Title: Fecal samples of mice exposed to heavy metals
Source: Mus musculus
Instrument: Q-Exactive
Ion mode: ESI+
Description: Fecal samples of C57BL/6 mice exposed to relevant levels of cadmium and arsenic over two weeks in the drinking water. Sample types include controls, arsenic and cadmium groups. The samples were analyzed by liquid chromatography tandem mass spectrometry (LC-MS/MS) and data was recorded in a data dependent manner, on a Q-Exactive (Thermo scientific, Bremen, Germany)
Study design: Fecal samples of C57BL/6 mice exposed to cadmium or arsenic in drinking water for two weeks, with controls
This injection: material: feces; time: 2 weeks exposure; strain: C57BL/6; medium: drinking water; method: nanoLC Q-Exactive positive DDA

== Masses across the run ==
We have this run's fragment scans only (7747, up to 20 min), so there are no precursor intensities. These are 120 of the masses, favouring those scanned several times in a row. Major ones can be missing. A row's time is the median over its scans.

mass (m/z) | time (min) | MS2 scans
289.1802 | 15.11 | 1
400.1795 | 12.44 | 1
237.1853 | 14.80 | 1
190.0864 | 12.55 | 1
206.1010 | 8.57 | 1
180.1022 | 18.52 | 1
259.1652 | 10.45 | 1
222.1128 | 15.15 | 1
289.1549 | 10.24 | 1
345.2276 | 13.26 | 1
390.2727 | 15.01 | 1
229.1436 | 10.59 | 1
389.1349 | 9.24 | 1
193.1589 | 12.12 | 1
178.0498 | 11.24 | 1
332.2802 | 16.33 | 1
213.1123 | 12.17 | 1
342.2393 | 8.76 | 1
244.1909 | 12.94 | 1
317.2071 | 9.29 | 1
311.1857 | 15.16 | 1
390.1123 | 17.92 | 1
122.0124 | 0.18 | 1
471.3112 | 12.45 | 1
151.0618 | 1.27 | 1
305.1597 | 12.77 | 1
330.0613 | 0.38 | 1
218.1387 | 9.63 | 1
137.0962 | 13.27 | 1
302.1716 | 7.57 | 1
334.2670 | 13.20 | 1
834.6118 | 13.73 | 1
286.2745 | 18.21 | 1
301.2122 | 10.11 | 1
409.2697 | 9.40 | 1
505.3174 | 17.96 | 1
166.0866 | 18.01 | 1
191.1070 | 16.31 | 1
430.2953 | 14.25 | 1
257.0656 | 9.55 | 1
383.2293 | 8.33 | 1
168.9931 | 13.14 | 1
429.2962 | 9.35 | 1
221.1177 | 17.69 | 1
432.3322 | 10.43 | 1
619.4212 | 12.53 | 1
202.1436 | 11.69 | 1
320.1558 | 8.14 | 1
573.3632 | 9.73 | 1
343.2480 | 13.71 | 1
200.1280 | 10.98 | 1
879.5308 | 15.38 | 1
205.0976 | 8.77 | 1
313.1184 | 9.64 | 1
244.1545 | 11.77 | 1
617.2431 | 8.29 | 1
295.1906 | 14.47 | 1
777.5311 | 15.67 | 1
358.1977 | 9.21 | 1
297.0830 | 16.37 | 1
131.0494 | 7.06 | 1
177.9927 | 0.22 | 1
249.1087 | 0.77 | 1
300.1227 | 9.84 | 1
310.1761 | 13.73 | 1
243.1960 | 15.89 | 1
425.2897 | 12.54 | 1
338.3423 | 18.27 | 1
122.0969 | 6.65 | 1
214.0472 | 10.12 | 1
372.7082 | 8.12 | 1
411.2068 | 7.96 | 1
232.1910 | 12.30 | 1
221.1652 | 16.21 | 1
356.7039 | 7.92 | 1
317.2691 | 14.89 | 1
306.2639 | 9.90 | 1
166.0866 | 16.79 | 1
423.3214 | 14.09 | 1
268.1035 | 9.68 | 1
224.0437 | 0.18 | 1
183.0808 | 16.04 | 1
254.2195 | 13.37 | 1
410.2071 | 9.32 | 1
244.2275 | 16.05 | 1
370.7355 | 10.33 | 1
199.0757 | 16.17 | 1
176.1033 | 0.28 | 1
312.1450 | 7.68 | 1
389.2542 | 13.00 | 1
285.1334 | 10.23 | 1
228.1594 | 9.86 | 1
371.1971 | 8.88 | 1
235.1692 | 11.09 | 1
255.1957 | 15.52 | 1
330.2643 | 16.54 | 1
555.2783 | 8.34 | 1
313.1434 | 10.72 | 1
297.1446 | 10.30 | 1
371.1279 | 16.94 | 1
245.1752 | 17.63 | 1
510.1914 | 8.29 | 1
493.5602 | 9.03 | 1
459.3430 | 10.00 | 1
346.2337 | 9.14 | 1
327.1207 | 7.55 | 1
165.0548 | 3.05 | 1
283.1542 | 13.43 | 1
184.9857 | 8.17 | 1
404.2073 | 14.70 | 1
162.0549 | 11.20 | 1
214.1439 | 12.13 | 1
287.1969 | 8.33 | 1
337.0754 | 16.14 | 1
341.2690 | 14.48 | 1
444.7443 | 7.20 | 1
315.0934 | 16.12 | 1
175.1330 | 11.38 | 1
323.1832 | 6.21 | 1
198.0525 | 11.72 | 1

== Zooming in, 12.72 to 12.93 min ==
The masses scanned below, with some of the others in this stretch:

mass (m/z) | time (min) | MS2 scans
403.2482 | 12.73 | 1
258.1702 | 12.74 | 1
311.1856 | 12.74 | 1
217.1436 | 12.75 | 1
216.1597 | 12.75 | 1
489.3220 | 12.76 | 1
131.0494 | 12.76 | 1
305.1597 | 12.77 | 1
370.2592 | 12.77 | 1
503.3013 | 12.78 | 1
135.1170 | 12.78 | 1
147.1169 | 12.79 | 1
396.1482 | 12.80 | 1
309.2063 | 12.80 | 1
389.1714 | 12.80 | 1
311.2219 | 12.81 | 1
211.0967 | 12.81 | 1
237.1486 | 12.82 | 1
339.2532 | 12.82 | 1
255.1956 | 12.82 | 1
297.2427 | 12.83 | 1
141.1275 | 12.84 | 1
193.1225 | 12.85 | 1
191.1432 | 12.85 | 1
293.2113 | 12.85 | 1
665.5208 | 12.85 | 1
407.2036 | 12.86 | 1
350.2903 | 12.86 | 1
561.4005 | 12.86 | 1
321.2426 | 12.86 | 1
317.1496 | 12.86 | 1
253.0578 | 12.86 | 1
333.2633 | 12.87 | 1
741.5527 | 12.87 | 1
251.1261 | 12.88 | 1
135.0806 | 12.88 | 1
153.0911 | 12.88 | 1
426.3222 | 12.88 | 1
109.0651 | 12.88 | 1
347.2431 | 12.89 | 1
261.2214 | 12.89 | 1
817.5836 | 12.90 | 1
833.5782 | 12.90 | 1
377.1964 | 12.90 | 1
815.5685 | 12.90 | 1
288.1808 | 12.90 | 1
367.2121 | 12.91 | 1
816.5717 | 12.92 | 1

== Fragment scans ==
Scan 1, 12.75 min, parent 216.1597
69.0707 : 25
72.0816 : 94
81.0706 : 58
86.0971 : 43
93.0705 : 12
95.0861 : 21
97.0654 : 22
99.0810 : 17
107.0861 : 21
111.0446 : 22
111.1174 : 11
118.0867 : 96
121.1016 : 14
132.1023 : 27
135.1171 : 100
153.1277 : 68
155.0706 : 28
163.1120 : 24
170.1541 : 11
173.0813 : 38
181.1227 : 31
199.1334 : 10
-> The ion is C11H22NO3+.
Fragment ions:
69.0707 C5H9+
72.0816 C4H10N+
81.0706 C6H9+
86.0971 C5H12N+
93.0705 C7H9+
95.0861 C7H11+
97.0654 C6H9O+
99.0810 C6H11O+
107.0861 C8H11+
111.0446 C6H7O2+
111.1174 C8H15+
118.0867 C5H12NO2+
121.1016 C9H13+
132.1023 C6H14NO2+
135.1171 C10H15+
153.1277 C10H17O+
163.1120 C11H15O+
170.1541 C10H20NO+
181.1227 C11H17O2+
199.1334 C11H19O3+

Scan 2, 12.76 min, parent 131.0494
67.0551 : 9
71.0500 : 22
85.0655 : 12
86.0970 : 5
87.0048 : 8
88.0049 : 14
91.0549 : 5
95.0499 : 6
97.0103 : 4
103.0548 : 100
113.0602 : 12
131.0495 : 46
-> The ion is C9H7O+.
Fragment ions:
103.0548 C8H7+
131.0495 precursor

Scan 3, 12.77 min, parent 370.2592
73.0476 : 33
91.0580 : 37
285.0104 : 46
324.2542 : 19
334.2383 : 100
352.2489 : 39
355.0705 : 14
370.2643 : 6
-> The ion is C20H36NO5+. This scan alone may not settle the call.
Fragment ions:
324.2542 C19H34NO3+
334.2383 C20H32NO3+
352.2489 C20H34NO4+
370.2643 precursor

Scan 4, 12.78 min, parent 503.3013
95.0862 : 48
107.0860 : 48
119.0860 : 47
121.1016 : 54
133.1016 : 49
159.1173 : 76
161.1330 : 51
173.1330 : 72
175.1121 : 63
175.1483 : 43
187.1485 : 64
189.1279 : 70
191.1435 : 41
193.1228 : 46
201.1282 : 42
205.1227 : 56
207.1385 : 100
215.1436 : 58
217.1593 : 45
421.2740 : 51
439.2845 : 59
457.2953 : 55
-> Likely formula C29H42O7 ([M+H]+, ion C29H43O7+).
Fragment ions:
95.0862 C7H11+
107.0860 C8H11+
119.0860 C9H11+
121.1016 C9H13+
133.1016 C10H13+
159.1173 C12H15+
161.1330 C12H17+
173.1330 C13H17+
175.1121 C12H15O+
175.1483 C13H19+
187.1485 C14H19+
189.1279 C13H17O+
191.1435 C13H19O+
193.1228 C12H17O2+
201.1282 C14H17O+
205.1227 C13H17O2+
207.1385 C13H19O2+
215.1436 C15H19O+
217.1593 C15H21O+
421.2740 C28H37O3+
439.2845 C28H39O4+
457.2953 C28H41O5+

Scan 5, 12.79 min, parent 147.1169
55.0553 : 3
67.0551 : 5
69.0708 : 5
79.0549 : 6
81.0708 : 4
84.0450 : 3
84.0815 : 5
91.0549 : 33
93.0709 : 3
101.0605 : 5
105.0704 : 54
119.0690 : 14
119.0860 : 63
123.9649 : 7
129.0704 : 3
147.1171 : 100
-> The ion is C11H15+.
Fragment ions:
55.0553 C4H7+
67.0551 C5H7+
69.0708 C5H9+
79.0549 C6H7+
81.0708 C6H9+
91.0549 C7H7+
93.0709 C7H9+
105.0704 C8H9+
119.0860 C9H11+
147.1171 precursor

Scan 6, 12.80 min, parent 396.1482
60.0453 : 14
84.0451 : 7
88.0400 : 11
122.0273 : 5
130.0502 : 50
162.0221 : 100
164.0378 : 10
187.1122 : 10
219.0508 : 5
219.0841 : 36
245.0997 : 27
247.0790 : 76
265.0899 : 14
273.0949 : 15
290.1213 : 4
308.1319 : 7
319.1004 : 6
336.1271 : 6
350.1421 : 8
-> Likely formula C19H25NO6S ([M+H]+, ion C19H26NO6S+).
Fragment ions:
60.0453 C2H6NO+
84.0451 C4H6NO+
88.0400 C3H6NO2+
122.0273 C3H8NO2S+
130.0502 C5H8NO3+
162.0221 C5H8NO3S+
164.0378 C5H10NO3S+
187.1122 C13H15O+
219.0841 C13H15OS+
245.0997 C15H17OS+
247.0790 C14H15O2S+
265.0899 C14H17O3S+
273.0949 C16H17O2S+
290.1213 C16H20NO2S+
308.1319 C16H22NO3S+
319.1004 C17H19O4S+
336.1271 C17H22NO4S+
350.1421 C18H24NO4S+

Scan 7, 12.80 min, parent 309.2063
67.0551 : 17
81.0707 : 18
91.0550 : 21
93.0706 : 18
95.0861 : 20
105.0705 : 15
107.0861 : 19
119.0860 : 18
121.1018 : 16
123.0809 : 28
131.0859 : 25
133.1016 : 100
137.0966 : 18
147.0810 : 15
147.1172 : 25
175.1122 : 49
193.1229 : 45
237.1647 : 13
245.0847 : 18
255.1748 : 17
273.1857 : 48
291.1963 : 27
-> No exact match. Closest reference: FA 18:2;O3 ([M+H-H2O]+ 311.2217), shifted by -2.0157 (-H2). (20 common, 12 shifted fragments) Ion formula C18H29O4+. The scaffold is a hypothesis.
Fragment ions:
67.0551 C5H7+
81.0707 C6H9+
91.0550 C7H7+
93.0706 C7H9+
95.0861 C7H11+
105.0705 C8H9+
107.0861 C8H11+
119.0860 C9H11+
121.1018 C9H13+
123.0809 C8H11O+
131.0859 C10H11+
133.1016 C10H13+
137.0966 C9H13O+
147.0810 C10H11O+
147.1172 C11H15+
175.1122 C12H15O+
193.1229 C12H17O2+
237.1647 C18H21+
255.1748 C18H23O+
273.1857 C18H25O2+
291.1963 C18H27O3+

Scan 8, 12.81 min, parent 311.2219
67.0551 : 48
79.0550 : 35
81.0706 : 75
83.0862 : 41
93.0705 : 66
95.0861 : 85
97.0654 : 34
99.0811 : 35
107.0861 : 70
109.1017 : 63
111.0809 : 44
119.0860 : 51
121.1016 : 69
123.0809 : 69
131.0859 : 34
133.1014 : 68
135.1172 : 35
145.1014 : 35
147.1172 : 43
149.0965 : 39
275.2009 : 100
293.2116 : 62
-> The ion is C18H31O4+. Likely class: Fatty Acyls.
Fragment ions:
67.0551 C5H7+
79.0550 C6H7+
81.0706 C6H9+
83.0862 C6H11+
93.0705 C7H9+
95.0861 C7H11+
97.0654 C6H9O+
99.0811 C6H11O+
107.0861 C8H11+
109.1017 C8H13+
111.0809 C7H11O+
119.0860 C9H11+
121.1016 C9H13+
123.0809 C8H11O+
131.0859 C10H11+
133.1014 C10H13+
135.1172 C10H15+
145.1014 C11H13+
147.1172 C11H15+
149.0965 C10H13O+
275.2009 C18H27O2+
293.2116 C18H29O3+

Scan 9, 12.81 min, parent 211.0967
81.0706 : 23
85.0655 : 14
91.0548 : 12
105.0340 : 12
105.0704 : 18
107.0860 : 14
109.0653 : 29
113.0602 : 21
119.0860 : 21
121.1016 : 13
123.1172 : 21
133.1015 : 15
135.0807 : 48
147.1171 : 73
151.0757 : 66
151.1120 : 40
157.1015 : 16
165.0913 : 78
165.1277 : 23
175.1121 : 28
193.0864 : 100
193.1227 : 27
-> The ion is C11H15O4+.
Fragment ions:
81.0706 C6H9+
85.0655 C5H9O+
91.0548 C7H7+
105.0340 C7H5O+
105.0704 C8H9+
107.0860 C8H11+
109.0653 C7H9O+
113.0602 C6H9O2+
119.0860 C9H11+
121.1016 C9H13+
123.1172 C9H15+
133.1015 C10H13+
135.0807 C9H11O+
151.0757 C9H11O2+
165.0913 C10H13O2+
193.0864 C11H13O3+

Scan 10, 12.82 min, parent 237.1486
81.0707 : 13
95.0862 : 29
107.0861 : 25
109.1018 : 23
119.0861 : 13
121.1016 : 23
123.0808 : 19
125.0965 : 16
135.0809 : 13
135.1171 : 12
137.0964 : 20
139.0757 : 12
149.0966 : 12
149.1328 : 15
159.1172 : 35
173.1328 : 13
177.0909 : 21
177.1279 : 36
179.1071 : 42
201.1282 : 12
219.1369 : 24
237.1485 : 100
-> The ion is C14H21O3+.
Fragment ions:
81.0707 C6H9+
95.0862 C7H11+
107.0861 C8H11+
109.1018 C8H13+
119.0861 C9H11+
121.1016 C9H13+
123.0808 C8H11O+
125.0965 C8H13O+
135.0809 C9H11O+
135.1171 C10H15+
137.0964 C9H13O+
139.0757 C8H11O2+
149.0966 C10H13O+
149.1328 C11H17+
159.1172 C12H15+
173.1328 C13H17+
177.0909 C11H13O2+
177.1279 C12H17O+
179.1071 C11H15O2+
201.1282 C14H17O+
237.1485 precursor

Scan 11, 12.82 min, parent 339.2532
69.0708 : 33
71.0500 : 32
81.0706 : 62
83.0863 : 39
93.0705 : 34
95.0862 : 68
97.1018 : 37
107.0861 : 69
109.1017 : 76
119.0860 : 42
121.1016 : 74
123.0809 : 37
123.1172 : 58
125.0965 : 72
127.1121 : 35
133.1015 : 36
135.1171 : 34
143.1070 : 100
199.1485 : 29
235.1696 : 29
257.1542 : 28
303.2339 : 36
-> Likely formula C20H34O4 ([M+H]+, ion C20H35O4+).
Fragment ions:
69.0708 C5H9+
71.0500 C4H7O+
81.0706 C6H9+
83.0863 C6H11+
93.0705 C7H9+
95.0862 C7H11+
97.1018 C7H13+
107.0861 C8H11+
109.1017 C8H13+
119.0860 C9H11+
121.1016 C9H13+
123.0809 C8H11O+
123.1172 C9H15+
125.0965 C8H13O+
127.1121 C8H15O+
133.1015 C10H13+
135.1171 C10H15+
143.1070 C8H15O2+
235.1696 C15H23O2+
303.2339 C20H31O2+

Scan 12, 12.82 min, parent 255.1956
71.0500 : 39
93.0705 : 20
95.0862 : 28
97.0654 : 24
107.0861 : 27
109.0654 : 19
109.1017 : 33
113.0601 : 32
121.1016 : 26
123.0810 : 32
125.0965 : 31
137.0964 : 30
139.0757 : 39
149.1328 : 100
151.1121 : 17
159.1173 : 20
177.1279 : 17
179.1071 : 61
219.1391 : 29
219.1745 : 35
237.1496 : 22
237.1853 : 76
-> Likely formula C15H26O3 ([M+H]+, ion C15H27O3+).
Fragment ions:
71.0500 C4H7O+
93.0705 C7H9+
95.0862 C7H11+
97.0654 C6H9O+
107.0861 C8H11+
109.0654 C7H9O+
109.1017 C8H13+
113.0601 C6H9O2+
121.1016 C9H13+
123.0810 C8H11O+
125.0965 C8H13O+
137.0964 C9H13O+
139.0757 C8H11O2+
149.1328 C11H17+
151.1121 C10H15O+
159.1173 C12H15+
177.1279 C12H17O+
219.1745 C15H23O+
237.1853 C15H25O2+

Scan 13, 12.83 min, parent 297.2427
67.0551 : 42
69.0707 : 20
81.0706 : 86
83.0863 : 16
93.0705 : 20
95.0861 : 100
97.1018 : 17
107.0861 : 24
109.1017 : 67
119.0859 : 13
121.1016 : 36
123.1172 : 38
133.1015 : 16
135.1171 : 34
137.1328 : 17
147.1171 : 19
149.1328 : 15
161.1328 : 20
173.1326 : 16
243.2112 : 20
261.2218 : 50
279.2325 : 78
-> The ion is C18H33O3+.
Fragment ions:
67.0551 C5H7+
69.0707 C5H9+
81.0706 C6H9+
83.0863 C6H11+
93.0705 C7H9+
95.0861 C7H11+
97.1018 C7H13+
107.0861 C8H11+
109.1017 C8H13+
119.0859 C9H11+
121.1016 C9H13+
123.1172 C9H15+
133.1015 C10H13+
135.1171 C10H15+
137.1328 C10H17+
147.1171 C11H15+
149.1328 C11H17+
161.1328 C12H17+
243.2112 C18H27+
261.2218 C18H29O+
279.2325 C18H31O2+

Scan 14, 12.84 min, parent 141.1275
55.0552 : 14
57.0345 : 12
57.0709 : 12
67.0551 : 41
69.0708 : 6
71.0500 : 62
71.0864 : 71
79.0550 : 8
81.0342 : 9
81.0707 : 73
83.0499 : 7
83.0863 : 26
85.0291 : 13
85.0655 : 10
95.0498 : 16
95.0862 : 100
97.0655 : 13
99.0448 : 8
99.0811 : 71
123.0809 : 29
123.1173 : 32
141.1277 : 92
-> Likely formula C9H16O ([M+H]+, ion C9H17O+).
Fragment ions:
55.0552 C4H7+
57.0345 C3H5O+
57.0709 C4H9+
67.0551 C5H7+
69.0708 C5H9+
71.0500 C4H7O+
71.0864 C5H11+
79.0550 C6H7+
81.0707 C6H9+
83.0499 C5H7O+
83.0863 C6H11+
85.0655 C5H9O+
95.0862 C7H11+
97.0655 C6H9O+
99.0811 C6H11O+
123.1173 C9H15+
141.1277 precursor

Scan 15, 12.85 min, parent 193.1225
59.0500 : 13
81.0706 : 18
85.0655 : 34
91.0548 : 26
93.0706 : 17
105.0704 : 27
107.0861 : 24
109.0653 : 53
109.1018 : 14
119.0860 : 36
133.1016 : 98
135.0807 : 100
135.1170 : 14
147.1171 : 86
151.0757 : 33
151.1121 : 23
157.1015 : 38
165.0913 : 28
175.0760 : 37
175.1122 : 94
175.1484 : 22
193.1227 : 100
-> The ion is C12H17O2+.
Fragment ions:
59.0500 C3H7O+
81.0706 C6H9+
85.0655 C5H9O+
91.0548 C7H7+
93.0706 C7H9+
105.0704 C8H9+
107.0861 C8H11+
109.0653 C7H9O+
109.1018 C8H13+
119.0860 C9H11+
133.1016 C10H13+
135.0807 C9H11O+
135.1170 C10H15+
147.1171 C11H15+
151.0757 C9H11O2+
151.1121 C10H15O+
157.1015 C12H13+
165.0913 C10H13O2+
175.1122 C12H15O+
193.1227 precursor

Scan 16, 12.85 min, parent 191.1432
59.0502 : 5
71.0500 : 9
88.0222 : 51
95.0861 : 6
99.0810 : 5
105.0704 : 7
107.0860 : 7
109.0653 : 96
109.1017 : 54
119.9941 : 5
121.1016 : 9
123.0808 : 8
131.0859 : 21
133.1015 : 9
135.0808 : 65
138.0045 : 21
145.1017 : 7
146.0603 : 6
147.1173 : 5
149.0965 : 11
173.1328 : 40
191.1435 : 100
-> The ion is C13H19O+.
Fragment ions:
59.0502 C3H7O+
71.0500 C4H7O+
95.0861 C7H11+
99.0810 C6H11O+
105.0704 C8H9+
107.0860 C8H11+
109.0653 C7H9O+
109.1017 C8H13+
121.1016 C9H13+
123.0808 C8H11O+
131.0859 C10H11+
133.1015 C10H13+
135.0808 C9H11O+
145.1017 C11H13+
147.1173 C11H15+
149.0965 C10H13O+
173.1328 C13H17+
191.1435 precursor

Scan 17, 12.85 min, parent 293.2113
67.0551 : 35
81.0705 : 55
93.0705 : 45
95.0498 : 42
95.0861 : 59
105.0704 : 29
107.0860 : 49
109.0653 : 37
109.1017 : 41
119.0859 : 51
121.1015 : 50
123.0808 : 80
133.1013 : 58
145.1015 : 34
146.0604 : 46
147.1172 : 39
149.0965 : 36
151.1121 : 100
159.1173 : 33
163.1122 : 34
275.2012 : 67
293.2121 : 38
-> The ion is C18H29O3+.
Fragment ions:
67.0551 C5H7+
81.0705 C6H9+
93.0705 C7H9+
95.0498 C6H7O+
95.0861 C7H11+
105.0704 C8H9+
107.0860 C8H11+
109.0653 C7H9O+
109.1017 C8H13+
119.0859 C9H11+
121.1015 C9H13+
123.0808 C8H11O+
133.1013 C10H13+
145.1015 C11H13+
147.1172 C11H15+
149.0965 C10H13O+
151.1121 C10H15O+
159.1173 C12H15+
163.1122 C11H15O+
275.2012 C18H27O2+
293.2121 precursor

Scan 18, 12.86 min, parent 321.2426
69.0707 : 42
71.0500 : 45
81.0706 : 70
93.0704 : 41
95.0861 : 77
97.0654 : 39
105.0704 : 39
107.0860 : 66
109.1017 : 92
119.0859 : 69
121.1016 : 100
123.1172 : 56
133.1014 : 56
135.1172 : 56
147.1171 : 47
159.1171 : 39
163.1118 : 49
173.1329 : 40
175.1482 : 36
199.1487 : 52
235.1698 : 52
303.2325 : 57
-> The ion is C20H33O3+.
Fragment ions:
69.0707 C5H9+
71.0500 C4H7O+
81.0706 C6H9+
93.0704 C7H9+
95.0861 C7H11+
97.0654 C6H9O+
105.0704 C8H9+
107.0860 C8H11+
109.1017 C8H13+
119.0859 C9H11+
121.1016 C9H13+
123.1172 C9H15+
133.1014 C10H13+
135.1172 C10H15+
147.1171 C11H15+
159.1171 C12H15+
163.1118 C11H15O+
173.1329 C13H17+
175.1482 C13H19+
235.1698 C15H23O2+
303.2325 C20H31O2+

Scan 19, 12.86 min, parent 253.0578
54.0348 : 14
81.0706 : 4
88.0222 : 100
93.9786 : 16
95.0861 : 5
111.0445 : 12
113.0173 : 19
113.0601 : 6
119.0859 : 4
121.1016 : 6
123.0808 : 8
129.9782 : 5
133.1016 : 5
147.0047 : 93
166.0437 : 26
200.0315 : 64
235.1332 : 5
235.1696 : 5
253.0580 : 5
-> Likely formula C10H12N4S2 ([M+H]+, ion C10H13N4S2+).
Fragment ions:
54.0348 C3H4N+
81.0706 C6H9+
88.0222 C3H6NS+
93.9786 CH4NS2+
95.0861 C7H11+
113.0173 C4H5N2S+
129.9782 C4H4NS2+
147.0047 C4H7N2S2+
166.0437 C7H8N3S+
200.0315 C7H10N3S2+
253.0580 precursor

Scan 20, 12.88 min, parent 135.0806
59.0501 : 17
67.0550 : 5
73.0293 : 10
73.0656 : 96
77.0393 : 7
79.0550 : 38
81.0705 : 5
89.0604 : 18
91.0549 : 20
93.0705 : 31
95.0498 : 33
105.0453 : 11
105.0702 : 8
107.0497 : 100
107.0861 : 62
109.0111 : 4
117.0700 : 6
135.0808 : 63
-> The ion is C9H11O+.
Fragment ions:
59.0501 C3H7O+
67.0550 C5H7+
77.0393 C6H5+
79.0550 C6H7+
81.0705 C6H9+
91.0549 C7H7+
93.0705 C7H9+
95.0498 C6H7O+
105.0702 C8H9+
107.0497 C7H7O+
107.0861 C8H11+
117.0700 C9H9+
135.0808 precursor

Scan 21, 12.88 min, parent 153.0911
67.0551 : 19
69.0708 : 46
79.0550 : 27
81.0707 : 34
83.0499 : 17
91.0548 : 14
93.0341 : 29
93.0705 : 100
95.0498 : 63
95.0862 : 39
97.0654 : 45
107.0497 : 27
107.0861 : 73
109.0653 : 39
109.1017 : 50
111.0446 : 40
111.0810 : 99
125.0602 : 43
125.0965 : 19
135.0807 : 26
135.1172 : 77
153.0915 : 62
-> Likely formula C9H12O2 ([M+H]+, ion C9H13O2+).
Fragment ions:
67.0551 C5H7+
69.0708 C5H9+
79.0550 C6H7+
81.0707 C6H9+
83.0499 C5H7O+
91.0548 C7H7+
93.0341 C6H5O+
93.0705 C7H9+
95.0498 C6H7O+
95.0862 C7H11+
97.0654 C6H9O+
107.0497 C7H7O+
107.0861 C8H11+
109.0653 C7H9O+
109.1017 C8H13+
111.0446 C6H7O2+
111.0810 C7H11O+
125.0602 C7H9O2+
125.0965 C8H13O+
135.0807 C9H11O+
153.0915 precursor

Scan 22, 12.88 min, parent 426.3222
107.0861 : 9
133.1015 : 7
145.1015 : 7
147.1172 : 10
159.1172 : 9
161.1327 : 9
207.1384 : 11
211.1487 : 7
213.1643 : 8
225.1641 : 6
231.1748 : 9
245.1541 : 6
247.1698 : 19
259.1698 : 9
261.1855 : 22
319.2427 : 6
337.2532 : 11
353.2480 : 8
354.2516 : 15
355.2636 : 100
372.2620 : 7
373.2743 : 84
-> [M+NH4]+ of C24H40O5. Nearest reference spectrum cholic acid, CC(CCC(=O)O)C1CCC2C3C(O)CC4CC(O)CCC4(C)C3CC(O)C12C; the fit is partial, so an isomer is as likely.
Fragment ions:
107.0861 C8H11+
133.1015 C10H13+
145.1015 C11H13+
147.1172 C11H15+
159.1172 C12H15+
161.1327 C12H17+
207.1384 C13H19O2+
211.1487 C16H19+
213.1643 C16H21+
225.1641 C17H21+
337.2532 C24H33O+
355.2636 C24H35O2+
373.2743 C24H37O3+

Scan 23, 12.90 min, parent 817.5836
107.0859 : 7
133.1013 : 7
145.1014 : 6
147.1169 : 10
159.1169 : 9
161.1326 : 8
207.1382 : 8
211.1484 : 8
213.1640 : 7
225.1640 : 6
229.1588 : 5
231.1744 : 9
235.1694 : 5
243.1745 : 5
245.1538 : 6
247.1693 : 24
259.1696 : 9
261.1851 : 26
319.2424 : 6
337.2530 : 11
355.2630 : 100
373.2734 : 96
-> Elutes with scan 22, and the two masses fit one molecule, C24H40O5, as [M+NH4]+ there and [2M+H]+ here. That would make the ion C48H81O10+.
Fragment ions:
107.0859 C8H11+
133.1013 C10H13+
145.1014 C11H13+
147.1169 C11H15+
159.1169 C12H15+
161.1326 C12H17+
207.1382 C13H19O2+
211.1484 C16H19+
213.1640 C16H21+
225.1640 C17H21+
229.1588 C16H21O+
231.1744 C16H23O+
235.1694 C15H23O2+
243.1745 C17H23O+
245.1538 C16H21O2+
247.1693 C16H23O2+
259.1696 C17H23O2+
261.1851 C17H25O2+
319.2424 C24H31+
337.2530 C24H33O+
355.2630 C24H35O2+
373.2734 C24H37O3+

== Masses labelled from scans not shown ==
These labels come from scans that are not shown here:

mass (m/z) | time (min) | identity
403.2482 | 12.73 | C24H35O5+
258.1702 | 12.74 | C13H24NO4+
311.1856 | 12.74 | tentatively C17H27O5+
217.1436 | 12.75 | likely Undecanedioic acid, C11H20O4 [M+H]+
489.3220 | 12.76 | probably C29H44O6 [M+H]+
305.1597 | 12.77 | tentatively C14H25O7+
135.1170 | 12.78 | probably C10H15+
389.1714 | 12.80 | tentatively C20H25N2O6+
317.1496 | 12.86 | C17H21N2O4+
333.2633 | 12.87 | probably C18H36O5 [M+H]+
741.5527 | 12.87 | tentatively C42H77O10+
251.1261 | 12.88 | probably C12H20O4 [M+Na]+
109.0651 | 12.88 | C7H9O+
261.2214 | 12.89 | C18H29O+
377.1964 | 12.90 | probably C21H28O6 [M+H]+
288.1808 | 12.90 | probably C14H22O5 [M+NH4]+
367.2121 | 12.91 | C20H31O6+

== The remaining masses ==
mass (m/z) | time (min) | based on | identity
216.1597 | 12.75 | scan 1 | C11H22NO3+
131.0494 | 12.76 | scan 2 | C9H7O+
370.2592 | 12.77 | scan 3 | probably C20H36NO5+
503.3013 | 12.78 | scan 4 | probably C29H42O7 [M+H]+
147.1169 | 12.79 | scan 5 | C11H15+
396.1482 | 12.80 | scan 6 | probably C19H25NO6S [M+H]+
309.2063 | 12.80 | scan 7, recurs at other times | C18H29O4+ (perhaps background, or a peak's tail)
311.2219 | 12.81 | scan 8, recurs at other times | C18H31O4+ (perhaps background, or a peak's tail)
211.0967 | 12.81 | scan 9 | C11H15O4+
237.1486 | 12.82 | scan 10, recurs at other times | C14H21O3+ (perhaps background, or a peak's tail)
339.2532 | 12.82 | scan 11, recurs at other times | probably C20H34O4 [M+H]+ (perhaps background, or a peak's tail)
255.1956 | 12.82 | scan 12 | probably C15H26O3 [M+H]+
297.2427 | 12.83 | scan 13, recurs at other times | C18H33O3+ (perhaps background, or a peak's tail)
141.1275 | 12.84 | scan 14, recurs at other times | probably C9H16O [M+H]+ (perhaps background, or a peak's tail)
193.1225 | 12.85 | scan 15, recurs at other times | C12H17O2+ (perhaps background, or a peak's tail)
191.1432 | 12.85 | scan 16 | C13H19O+
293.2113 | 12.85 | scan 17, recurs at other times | C18H29O3+ (perhaps background, or a peak's tail)
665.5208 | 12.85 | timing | probably [2M+H]+ of the molecule that gives 333.2633 (C18H36O5)
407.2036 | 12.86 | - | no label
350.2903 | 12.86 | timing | probably [M+NH4]+ of the molecule that gives 333.2633 (C18H36O5)
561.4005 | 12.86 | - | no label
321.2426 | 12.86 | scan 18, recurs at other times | C20H33O3+ (perhaps background, or a peak's tail)
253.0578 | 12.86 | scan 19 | probably C10H12N4S2 [M+H]+
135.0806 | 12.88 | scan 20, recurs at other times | C9H11O+ (perhaps background, or a peak's tail)
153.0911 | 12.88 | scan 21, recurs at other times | probably C9H12O2 [M+H]+ (perhaps background, or a peak's tail)
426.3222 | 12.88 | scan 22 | tentatively cholic acid or an isomer, C24H40O5 [M+NH4]+
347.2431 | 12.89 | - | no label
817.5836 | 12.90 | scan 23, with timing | probably [2M+H]+ of the molecule that gives 426.3222 (tentatively cholic acid or an isomer)
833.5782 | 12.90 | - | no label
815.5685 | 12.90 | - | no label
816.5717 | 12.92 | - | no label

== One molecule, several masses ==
- At 12.87 min, 3 masses probably come from one molecule, C18H36O5: 333.2633 [M+H]+, 350.2903 [M+NH4]+ and 665.5208 [2M+H]+.
- At 12.88 min, 2 masses probably come from one molecule, tentatively cholic acid or an isomer (C24H40O5): 426.3222 [M+NH4]+ and 817.5836 [2M+H]+.